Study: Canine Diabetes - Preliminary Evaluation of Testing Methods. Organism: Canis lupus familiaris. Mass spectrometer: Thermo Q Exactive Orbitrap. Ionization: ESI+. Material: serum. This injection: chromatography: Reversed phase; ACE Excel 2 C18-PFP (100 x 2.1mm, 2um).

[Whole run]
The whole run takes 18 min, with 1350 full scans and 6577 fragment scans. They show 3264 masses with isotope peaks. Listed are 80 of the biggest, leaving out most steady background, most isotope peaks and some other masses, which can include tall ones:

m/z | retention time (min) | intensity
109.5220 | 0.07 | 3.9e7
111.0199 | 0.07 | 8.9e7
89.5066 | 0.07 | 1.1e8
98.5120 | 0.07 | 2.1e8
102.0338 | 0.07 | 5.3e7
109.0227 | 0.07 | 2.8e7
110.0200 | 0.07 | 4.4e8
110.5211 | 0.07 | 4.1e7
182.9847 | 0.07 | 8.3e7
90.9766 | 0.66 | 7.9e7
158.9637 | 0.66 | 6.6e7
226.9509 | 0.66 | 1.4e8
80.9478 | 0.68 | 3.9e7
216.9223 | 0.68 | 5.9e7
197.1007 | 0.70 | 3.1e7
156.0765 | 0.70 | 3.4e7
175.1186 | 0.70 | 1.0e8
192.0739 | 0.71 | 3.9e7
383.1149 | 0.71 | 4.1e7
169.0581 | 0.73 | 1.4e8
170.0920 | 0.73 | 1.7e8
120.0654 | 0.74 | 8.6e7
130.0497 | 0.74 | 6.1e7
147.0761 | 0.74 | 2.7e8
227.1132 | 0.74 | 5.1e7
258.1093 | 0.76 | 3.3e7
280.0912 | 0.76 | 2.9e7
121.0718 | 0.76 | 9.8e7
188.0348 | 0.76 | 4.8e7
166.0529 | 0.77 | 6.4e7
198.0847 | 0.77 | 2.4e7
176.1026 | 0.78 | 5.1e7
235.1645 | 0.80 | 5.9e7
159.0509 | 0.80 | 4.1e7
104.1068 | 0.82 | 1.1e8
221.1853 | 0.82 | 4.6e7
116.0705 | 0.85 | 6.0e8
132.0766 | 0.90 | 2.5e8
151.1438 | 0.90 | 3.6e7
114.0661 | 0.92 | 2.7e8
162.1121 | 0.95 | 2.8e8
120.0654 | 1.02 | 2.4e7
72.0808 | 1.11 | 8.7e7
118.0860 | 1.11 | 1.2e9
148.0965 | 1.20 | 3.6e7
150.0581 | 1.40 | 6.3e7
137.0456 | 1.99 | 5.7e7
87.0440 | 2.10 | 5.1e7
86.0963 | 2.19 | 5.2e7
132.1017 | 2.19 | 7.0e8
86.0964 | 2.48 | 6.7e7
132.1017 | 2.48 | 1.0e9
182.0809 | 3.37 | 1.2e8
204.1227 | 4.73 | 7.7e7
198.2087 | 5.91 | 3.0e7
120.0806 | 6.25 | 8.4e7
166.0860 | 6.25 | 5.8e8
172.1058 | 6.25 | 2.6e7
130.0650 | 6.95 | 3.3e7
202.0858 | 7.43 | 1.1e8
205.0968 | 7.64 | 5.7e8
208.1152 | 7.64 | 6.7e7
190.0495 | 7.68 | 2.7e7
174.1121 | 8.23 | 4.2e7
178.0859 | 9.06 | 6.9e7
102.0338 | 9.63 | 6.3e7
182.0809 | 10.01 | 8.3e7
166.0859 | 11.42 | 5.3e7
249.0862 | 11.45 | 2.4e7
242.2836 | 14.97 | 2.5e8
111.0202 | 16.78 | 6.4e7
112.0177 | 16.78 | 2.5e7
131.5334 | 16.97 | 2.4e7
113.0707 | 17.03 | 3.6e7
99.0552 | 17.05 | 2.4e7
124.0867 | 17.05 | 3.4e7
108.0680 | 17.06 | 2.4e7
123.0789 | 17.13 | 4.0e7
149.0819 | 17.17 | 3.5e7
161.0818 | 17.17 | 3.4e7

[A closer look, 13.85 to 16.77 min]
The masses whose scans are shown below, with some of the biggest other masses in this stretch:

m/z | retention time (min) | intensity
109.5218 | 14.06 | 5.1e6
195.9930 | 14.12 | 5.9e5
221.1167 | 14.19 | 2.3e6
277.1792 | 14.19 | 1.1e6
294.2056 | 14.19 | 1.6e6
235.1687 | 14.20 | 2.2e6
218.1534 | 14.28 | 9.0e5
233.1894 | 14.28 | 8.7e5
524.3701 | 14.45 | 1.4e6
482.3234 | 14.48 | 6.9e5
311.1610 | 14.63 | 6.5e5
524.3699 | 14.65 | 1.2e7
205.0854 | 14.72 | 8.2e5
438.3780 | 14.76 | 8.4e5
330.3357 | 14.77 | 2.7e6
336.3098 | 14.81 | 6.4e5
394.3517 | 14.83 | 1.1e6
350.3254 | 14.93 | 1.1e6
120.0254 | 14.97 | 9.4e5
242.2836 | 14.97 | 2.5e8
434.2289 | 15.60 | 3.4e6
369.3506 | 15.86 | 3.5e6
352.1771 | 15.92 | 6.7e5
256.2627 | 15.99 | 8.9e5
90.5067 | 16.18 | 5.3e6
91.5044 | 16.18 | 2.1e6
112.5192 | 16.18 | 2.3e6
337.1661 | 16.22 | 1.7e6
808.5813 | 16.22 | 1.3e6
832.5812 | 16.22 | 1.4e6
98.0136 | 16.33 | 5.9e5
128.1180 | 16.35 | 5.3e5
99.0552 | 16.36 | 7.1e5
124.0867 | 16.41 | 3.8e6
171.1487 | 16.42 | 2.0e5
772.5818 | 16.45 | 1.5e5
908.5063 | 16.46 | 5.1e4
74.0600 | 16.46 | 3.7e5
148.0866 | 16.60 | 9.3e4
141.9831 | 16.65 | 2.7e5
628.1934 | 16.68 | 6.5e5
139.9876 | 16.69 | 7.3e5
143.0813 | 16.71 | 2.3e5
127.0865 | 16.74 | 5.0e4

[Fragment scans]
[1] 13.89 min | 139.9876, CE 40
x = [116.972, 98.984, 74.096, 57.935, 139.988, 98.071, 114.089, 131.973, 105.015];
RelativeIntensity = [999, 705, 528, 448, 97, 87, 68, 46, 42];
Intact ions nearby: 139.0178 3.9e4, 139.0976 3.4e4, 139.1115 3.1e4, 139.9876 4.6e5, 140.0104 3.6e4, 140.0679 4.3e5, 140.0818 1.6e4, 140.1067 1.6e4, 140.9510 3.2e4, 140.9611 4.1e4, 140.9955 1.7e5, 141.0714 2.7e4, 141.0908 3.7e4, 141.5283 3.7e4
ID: Reads as inorganic or metal-containing ion. (p = 0.80) The spectrum may be mixed.

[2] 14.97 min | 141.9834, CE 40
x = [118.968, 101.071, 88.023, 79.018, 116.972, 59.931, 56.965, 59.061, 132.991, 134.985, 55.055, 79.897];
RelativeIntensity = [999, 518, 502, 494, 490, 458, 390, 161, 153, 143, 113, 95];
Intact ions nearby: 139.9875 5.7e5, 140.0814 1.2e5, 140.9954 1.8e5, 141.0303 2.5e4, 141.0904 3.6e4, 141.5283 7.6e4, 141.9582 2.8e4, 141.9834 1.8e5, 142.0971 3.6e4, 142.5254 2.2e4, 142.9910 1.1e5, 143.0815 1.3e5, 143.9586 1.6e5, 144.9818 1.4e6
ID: Unknown.

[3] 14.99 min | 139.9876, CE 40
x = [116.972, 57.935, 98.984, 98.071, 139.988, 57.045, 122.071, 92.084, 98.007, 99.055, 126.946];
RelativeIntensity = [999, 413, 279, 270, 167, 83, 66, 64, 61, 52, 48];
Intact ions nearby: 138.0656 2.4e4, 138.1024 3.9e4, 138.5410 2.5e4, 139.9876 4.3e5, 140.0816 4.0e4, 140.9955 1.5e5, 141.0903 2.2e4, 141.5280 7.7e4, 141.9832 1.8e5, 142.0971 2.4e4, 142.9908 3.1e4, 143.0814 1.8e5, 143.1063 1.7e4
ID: Reads as inorganic or metal-containing ion. (p = 0.80)

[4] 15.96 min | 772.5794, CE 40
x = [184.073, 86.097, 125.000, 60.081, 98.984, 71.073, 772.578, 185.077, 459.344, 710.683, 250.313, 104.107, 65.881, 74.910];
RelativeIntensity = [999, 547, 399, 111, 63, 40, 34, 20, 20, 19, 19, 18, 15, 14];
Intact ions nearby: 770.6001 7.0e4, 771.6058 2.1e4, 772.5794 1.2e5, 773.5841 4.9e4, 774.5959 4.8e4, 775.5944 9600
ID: Best ion formula, uncertain: C43H83NO8P+.
Peak assignments:
  60.081: C3H10N+
  86.097: C5H12N+
  98.984: H4O4P+
  125.000: C2H6O4P+
  184.073: C5H15NO4P+
  772.578: C43H83NO8P+ (precursor)

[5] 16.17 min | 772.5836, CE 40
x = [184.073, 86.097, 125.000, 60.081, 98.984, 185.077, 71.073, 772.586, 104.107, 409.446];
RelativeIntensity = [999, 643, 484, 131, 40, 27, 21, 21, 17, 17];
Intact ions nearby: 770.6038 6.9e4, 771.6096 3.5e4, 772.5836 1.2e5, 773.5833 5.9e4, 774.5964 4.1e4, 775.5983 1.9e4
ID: Composition C43H83NO8P+; not identified further. (p = 0.99). Likely class: Glycerophospholipids.
Peak assignments:
  60.081: C3H10N+
  86.097: C5H12N+
  98.984: H4O4P+
  125.000: C2H6O4P+
  184.073: C5H15NO4P+
  772.586: C43H83NO8P+ (precursor)

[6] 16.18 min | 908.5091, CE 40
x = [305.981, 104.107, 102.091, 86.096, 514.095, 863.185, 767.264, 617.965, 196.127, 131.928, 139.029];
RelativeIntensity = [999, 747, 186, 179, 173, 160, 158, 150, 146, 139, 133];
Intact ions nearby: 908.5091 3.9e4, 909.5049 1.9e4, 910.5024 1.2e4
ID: Unassigned.

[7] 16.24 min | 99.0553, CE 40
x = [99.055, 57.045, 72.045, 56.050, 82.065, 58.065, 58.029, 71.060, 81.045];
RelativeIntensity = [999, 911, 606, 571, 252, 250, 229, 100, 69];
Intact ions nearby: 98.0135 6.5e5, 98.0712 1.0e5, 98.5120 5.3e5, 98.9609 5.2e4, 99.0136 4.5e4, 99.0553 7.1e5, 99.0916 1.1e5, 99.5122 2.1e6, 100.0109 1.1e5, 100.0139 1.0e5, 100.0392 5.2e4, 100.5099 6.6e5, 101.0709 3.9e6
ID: Best ion formula, uncertain: C4H7N2O+. (p = 0.80) The spectrum may be mixed.
Peak assignments:
  56.050: C3H6N+ loss of HNCO
  57.045: C2H5N2+ loss of C2H2O
  58.029: C2H4NO+ loss of C2H3N
  71.060: C3H7N2+ loss of CO
  72.045: C3H6NO+ loss of HCN
  81.045: C4H5N2+ loss of H2O
  99.055: C4H7N2O+ (precursor)

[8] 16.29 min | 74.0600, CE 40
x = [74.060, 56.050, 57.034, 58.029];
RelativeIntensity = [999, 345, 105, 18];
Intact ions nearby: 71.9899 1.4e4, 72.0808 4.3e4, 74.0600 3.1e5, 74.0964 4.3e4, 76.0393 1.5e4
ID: C3H8NO+; most likely C3H7NO as [M+H]+. No structure assigned. (p = 0.95).
Structure candidates for C3H7NO [M+H]+, most likely first:
  Aminoacetone, CC(=O)CN (0.27)
  Acetone oxime, CC(C)=NO (0.06)
  N-Methylacetamide, CNC(C)=O (0.03)
  3-Aminopropanal, NCCC=O (0.03)
  other (0.61)
Peak assignments:
  56.050: C3H6N+ loss of H2O
  57.034: C3H5O+ loss of NH3
  58.029: C2H4NO+ loss of CH4
  74.060: C3H8NO+ (precursor)

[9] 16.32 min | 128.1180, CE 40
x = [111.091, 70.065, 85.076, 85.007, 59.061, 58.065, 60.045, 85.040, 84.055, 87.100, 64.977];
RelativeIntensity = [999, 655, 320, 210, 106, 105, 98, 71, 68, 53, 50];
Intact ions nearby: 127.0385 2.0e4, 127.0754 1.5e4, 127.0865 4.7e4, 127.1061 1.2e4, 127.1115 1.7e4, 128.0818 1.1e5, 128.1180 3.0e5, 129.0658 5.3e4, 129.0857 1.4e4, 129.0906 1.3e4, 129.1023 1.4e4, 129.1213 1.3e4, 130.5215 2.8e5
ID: Composition C6H14N3+; not identified further. (p = 1.00).
Structure candidates for C6H13N3 [M+H]+, most likely first:
  2-(2-methyl-4,5-dihydroimidazol-1-yl)ethanamine, CC1=NCCN1CCN (0.10)
  other (0.90)
Peak assignments:
  58.065: C3H8N+ loss of C3H6N2
  59.061: C2H7N2+ loss of C4H7N
  70.065: C4H8N+ loss of C2H6N2
  84.055: C3H6N3+ loss of C3H8
  85.076: C4H9N2+ loss of C2H5N
  111.091: C6H11N2+ loss of NH3

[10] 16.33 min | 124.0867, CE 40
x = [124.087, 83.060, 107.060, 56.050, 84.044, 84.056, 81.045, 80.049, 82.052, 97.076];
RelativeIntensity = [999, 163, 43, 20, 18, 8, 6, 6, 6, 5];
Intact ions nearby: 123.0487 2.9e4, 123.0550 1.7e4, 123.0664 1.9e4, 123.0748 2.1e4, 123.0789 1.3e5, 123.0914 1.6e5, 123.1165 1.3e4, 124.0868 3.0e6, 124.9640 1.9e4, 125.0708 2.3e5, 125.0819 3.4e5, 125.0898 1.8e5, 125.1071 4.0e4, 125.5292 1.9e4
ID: Composition C6H10N3+; not identified further. (p = 1.00).
Peak assignments:
  56.050: C3H6N+ loss of C3H4N2
  83.060: C4H7N2+ loss of C2H3N
  84.056: C3H6N3+ loss of C3H4
  107.060: C6H7N2+ loss of NH3
  124.087: C6H10N3+ (precursor)

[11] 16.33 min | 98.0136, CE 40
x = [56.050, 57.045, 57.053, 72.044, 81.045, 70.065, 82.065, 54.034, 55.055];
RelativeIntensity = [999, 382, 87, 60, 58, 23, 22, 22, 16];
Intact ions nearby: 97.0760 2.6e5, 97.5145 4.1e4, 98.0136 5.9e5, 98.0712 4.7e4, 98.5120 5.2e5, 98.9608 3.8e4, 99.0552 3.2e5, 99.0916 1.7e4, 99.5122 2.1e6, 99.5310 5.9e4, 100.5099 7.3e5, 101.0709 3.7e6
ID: No annotation. The spectrum may be mixed.

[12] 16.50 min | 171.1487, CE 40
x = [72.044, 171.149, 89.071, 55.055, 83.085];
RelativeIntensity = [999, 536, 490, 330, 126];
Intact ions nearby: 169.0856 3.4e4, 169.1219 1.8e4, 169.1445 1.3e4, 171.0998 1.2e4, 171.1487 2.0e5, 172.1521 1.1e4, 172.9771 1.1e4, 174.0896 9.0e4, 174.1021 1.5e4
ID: C9H19N2O+; most likely C9H18N2O as [M+H]+. No structure assigned. (p = 0.98).
Structure candidates for C9H18N2O [M+H]+, most likely first:
  3-Cyclohexyl-1,1-dimethylurea, CN(C)C(=O)NC1CCCCC1 (0.26)
  other (0.74)
Peak assignments:
  55.055: C4H7+
  72.044: C3H6NO+ loss of C6H13N
  83.085: C6H11+ loss of C3H8N2O
  89.071: C3H9N2O+ loss of C6H10
  171.149: C9H19N2O+ (precursor)

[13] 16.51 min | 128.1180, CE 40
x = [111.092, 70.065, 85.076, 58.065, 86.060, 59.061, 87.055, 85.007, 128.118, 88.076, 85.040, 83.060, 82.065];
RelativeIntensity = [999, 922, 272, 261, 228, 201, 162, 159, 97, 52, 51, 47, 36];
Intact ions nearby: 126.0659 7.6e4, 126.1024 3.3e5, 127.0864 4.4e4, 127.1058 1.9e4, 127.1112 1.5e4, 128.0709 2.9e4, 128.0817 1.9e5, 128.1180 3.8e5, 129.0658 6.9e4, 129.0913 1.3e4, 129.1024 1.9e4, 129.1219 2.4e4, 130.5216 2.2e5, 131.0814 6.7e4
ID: C6H14N3+; most likely C6H13N3 as [M+H]+. No structure assigned. (p = 0.89).
Structure candidates for C6H13N3 [M+H]+, most likely first:
  2-(2-methyl-4,5-dihydroimidazol-1-yl)ethanamine, CC1=NCCN1CCN (0.23)
  (2-methyl-1,4,5,6-tetrahydropyrimidin-6-yl)methanamine, CC1=NCCC(CN)N1 (0.06)
  2,6-dimethyl-1,4,5,6-tetrahydropyrimidin-4-amine, CC1=NC(N)CC(C)N1 (0.04)
  other (0.67)
Peak assignments:
  58.065: C3H8N+ loss of C3H6N2
  59.061: C2H7N2+ loss of C4H7N
  70.065: C4H8N+ loss of C2H6N2
  83.060: C4H7N2+ loss of C2H7N
  85.076: C4H9N2+ loss of C2H5N
  111.092: C6H11N2+ loss of NH3
  128.118: C6H14N3+ (precursor)

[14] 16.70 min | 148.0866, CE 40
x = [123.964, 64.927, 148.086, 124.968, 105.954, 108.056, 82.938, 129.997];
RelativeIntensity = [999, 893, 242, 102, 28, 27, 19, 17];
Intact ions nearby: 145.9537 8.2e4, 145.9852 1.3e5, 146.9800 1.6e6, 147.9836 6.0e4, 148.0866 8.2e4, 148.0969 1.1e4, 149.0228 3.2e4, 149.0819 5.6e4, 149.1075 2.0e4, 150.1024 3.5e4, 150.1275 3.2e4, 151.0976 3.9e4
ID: Composition C8H10N3+; not identified further. This ion alone may not settle the call. Much of the strong signal is not assigned to this ion.

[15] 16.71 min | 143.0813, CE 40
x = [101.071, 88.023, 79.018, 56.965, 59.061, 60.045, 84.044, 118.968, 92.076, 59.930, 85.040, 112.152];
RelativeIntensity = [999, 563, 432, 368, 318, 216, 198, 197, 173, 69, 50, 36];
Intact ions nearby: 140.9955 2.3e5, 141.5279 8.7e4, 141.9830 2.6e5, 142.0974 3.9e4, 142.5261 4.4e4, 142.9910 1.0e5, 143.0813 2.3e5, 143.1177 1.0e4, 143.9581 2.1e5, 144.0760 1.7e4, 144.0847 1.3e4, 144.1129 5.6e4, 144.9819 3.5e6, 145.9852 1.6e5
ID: C6H11N2O2+; most likely C6H10N2O2 as [M+H]+. No structure assigned. (p = 0.81).
Structure candidates for C6H10N2O2 [M+H]+, most likely first:
  N-[(Z)-2-acetamidoethenyl]acetamide, CC(=O)NC=CNC(C)=O (0.21)
  CC(=O)N=C(C)NC(C)=O (in silico) (0.05)
  CC(=O)N1CCN1C(C)=O (in silico) (0.05)
  other (0.69)
Peak assignments:
  59.061: C2H7N2+ loss of C4H4O2
  60.045: C2H6NO+ loss of C4H5NO
  79.018: C5H3O+
  84.044: C4H6NO+ loss of C2H5NO
  85.040: C3H5N2O+ loss of C3H6O
  101.071: C4H9N2O+ loss of C2H2O

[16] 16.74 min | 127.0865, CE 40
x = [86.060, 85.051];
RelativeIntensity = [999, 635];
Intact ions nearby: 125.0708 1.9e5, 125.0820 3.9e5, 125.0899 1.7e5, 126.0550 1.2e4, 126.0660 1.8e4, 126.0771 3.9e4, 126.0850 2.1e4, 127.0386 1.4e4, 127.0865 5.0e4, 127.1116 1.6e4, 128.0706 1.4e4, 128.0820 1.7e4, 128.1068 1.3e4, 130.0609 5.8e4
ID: Composition C6H11N2O+; not identified further. A better scan would help confirm this. (p = 0.94).
Peak assignments:
  86.060: C4H8NO+ loss of C2H3N

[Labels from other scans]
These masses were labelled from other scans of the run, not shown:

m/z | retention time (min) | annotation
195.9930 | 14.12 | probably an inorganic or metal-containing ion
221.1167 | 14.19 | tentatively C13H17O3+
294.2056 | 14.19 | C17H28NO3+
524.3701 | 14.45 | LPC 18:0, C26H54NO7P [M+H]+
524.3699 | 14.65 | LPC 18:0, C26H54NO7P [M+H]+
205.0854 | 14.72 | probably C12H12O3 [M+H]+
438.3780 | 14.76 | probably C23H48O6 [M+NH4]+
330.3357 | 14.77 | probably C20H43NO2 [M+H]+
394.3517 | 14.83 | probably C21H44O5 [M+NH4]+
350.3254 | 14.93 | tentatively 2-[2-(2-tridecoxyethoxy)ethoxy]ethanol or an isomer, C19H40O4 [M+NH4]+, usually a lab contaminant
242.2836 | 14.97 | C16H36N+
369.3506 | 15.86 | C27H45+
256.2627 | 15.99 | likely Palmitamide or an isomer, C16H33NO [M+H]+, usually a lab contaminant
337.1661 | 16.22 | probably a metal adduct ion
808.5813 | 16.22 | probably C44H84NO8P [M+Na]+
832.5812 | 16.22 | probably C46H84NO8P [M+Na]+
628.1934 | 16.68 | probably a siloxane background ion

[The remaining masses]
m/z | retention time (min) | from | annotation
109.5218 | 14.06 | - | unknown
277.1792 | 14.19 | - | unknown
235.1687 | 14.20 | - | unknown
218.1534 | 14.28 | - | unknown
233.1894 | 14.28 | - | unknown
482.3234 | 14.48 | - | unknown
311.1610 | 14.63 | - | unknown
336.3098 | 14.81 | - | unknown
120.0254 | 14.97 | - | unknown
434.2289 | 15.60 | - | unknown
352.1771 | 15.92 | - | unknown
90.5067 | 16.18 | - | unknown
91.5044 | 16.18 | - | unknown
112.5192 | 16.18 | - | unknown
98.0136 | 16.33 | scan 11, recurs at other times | unknown (perhaps background, or a peak's tail)
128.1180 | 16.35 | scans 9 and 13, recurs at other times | probably C6H13N3 [M+H]+ (perhaps background, or a peak's tail)
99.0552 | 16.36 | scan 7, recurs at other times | tentatively C4H7N2O+ (the spectrum may be mixed) (perhaps background, or a peak's tail)
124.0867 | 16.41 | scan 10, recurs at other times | C6H10N3+ (perhaps background, or a peak's tail)
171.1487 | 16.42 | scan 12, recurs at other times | probably C9H18N2O [M+H]+ (perhaps background, or a peak's tail)
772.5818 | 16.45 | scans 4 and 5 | tentatively C43H83NO8P+
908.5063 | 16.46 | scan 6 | unknown
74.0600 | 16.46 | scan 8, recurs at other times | probably C3H7NO [M+H]+ (perhaps background, or a peak's tail)
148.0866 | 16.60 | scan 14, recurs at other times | probably C8H10N3+ (the spectrum may be mixed) (perhaps background, or a peak's tail)
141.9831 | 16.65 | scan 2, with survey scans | probably an isotope peak of 139.9876
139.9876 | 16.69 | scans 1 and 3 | probably an inorganic or metal-containing ion
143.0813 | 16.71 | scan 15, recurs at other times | probably C6H10N2O2 [M+H]+ (perhaps background, or a peak's tail)
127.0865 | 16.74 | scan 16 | probably C6H11N2O+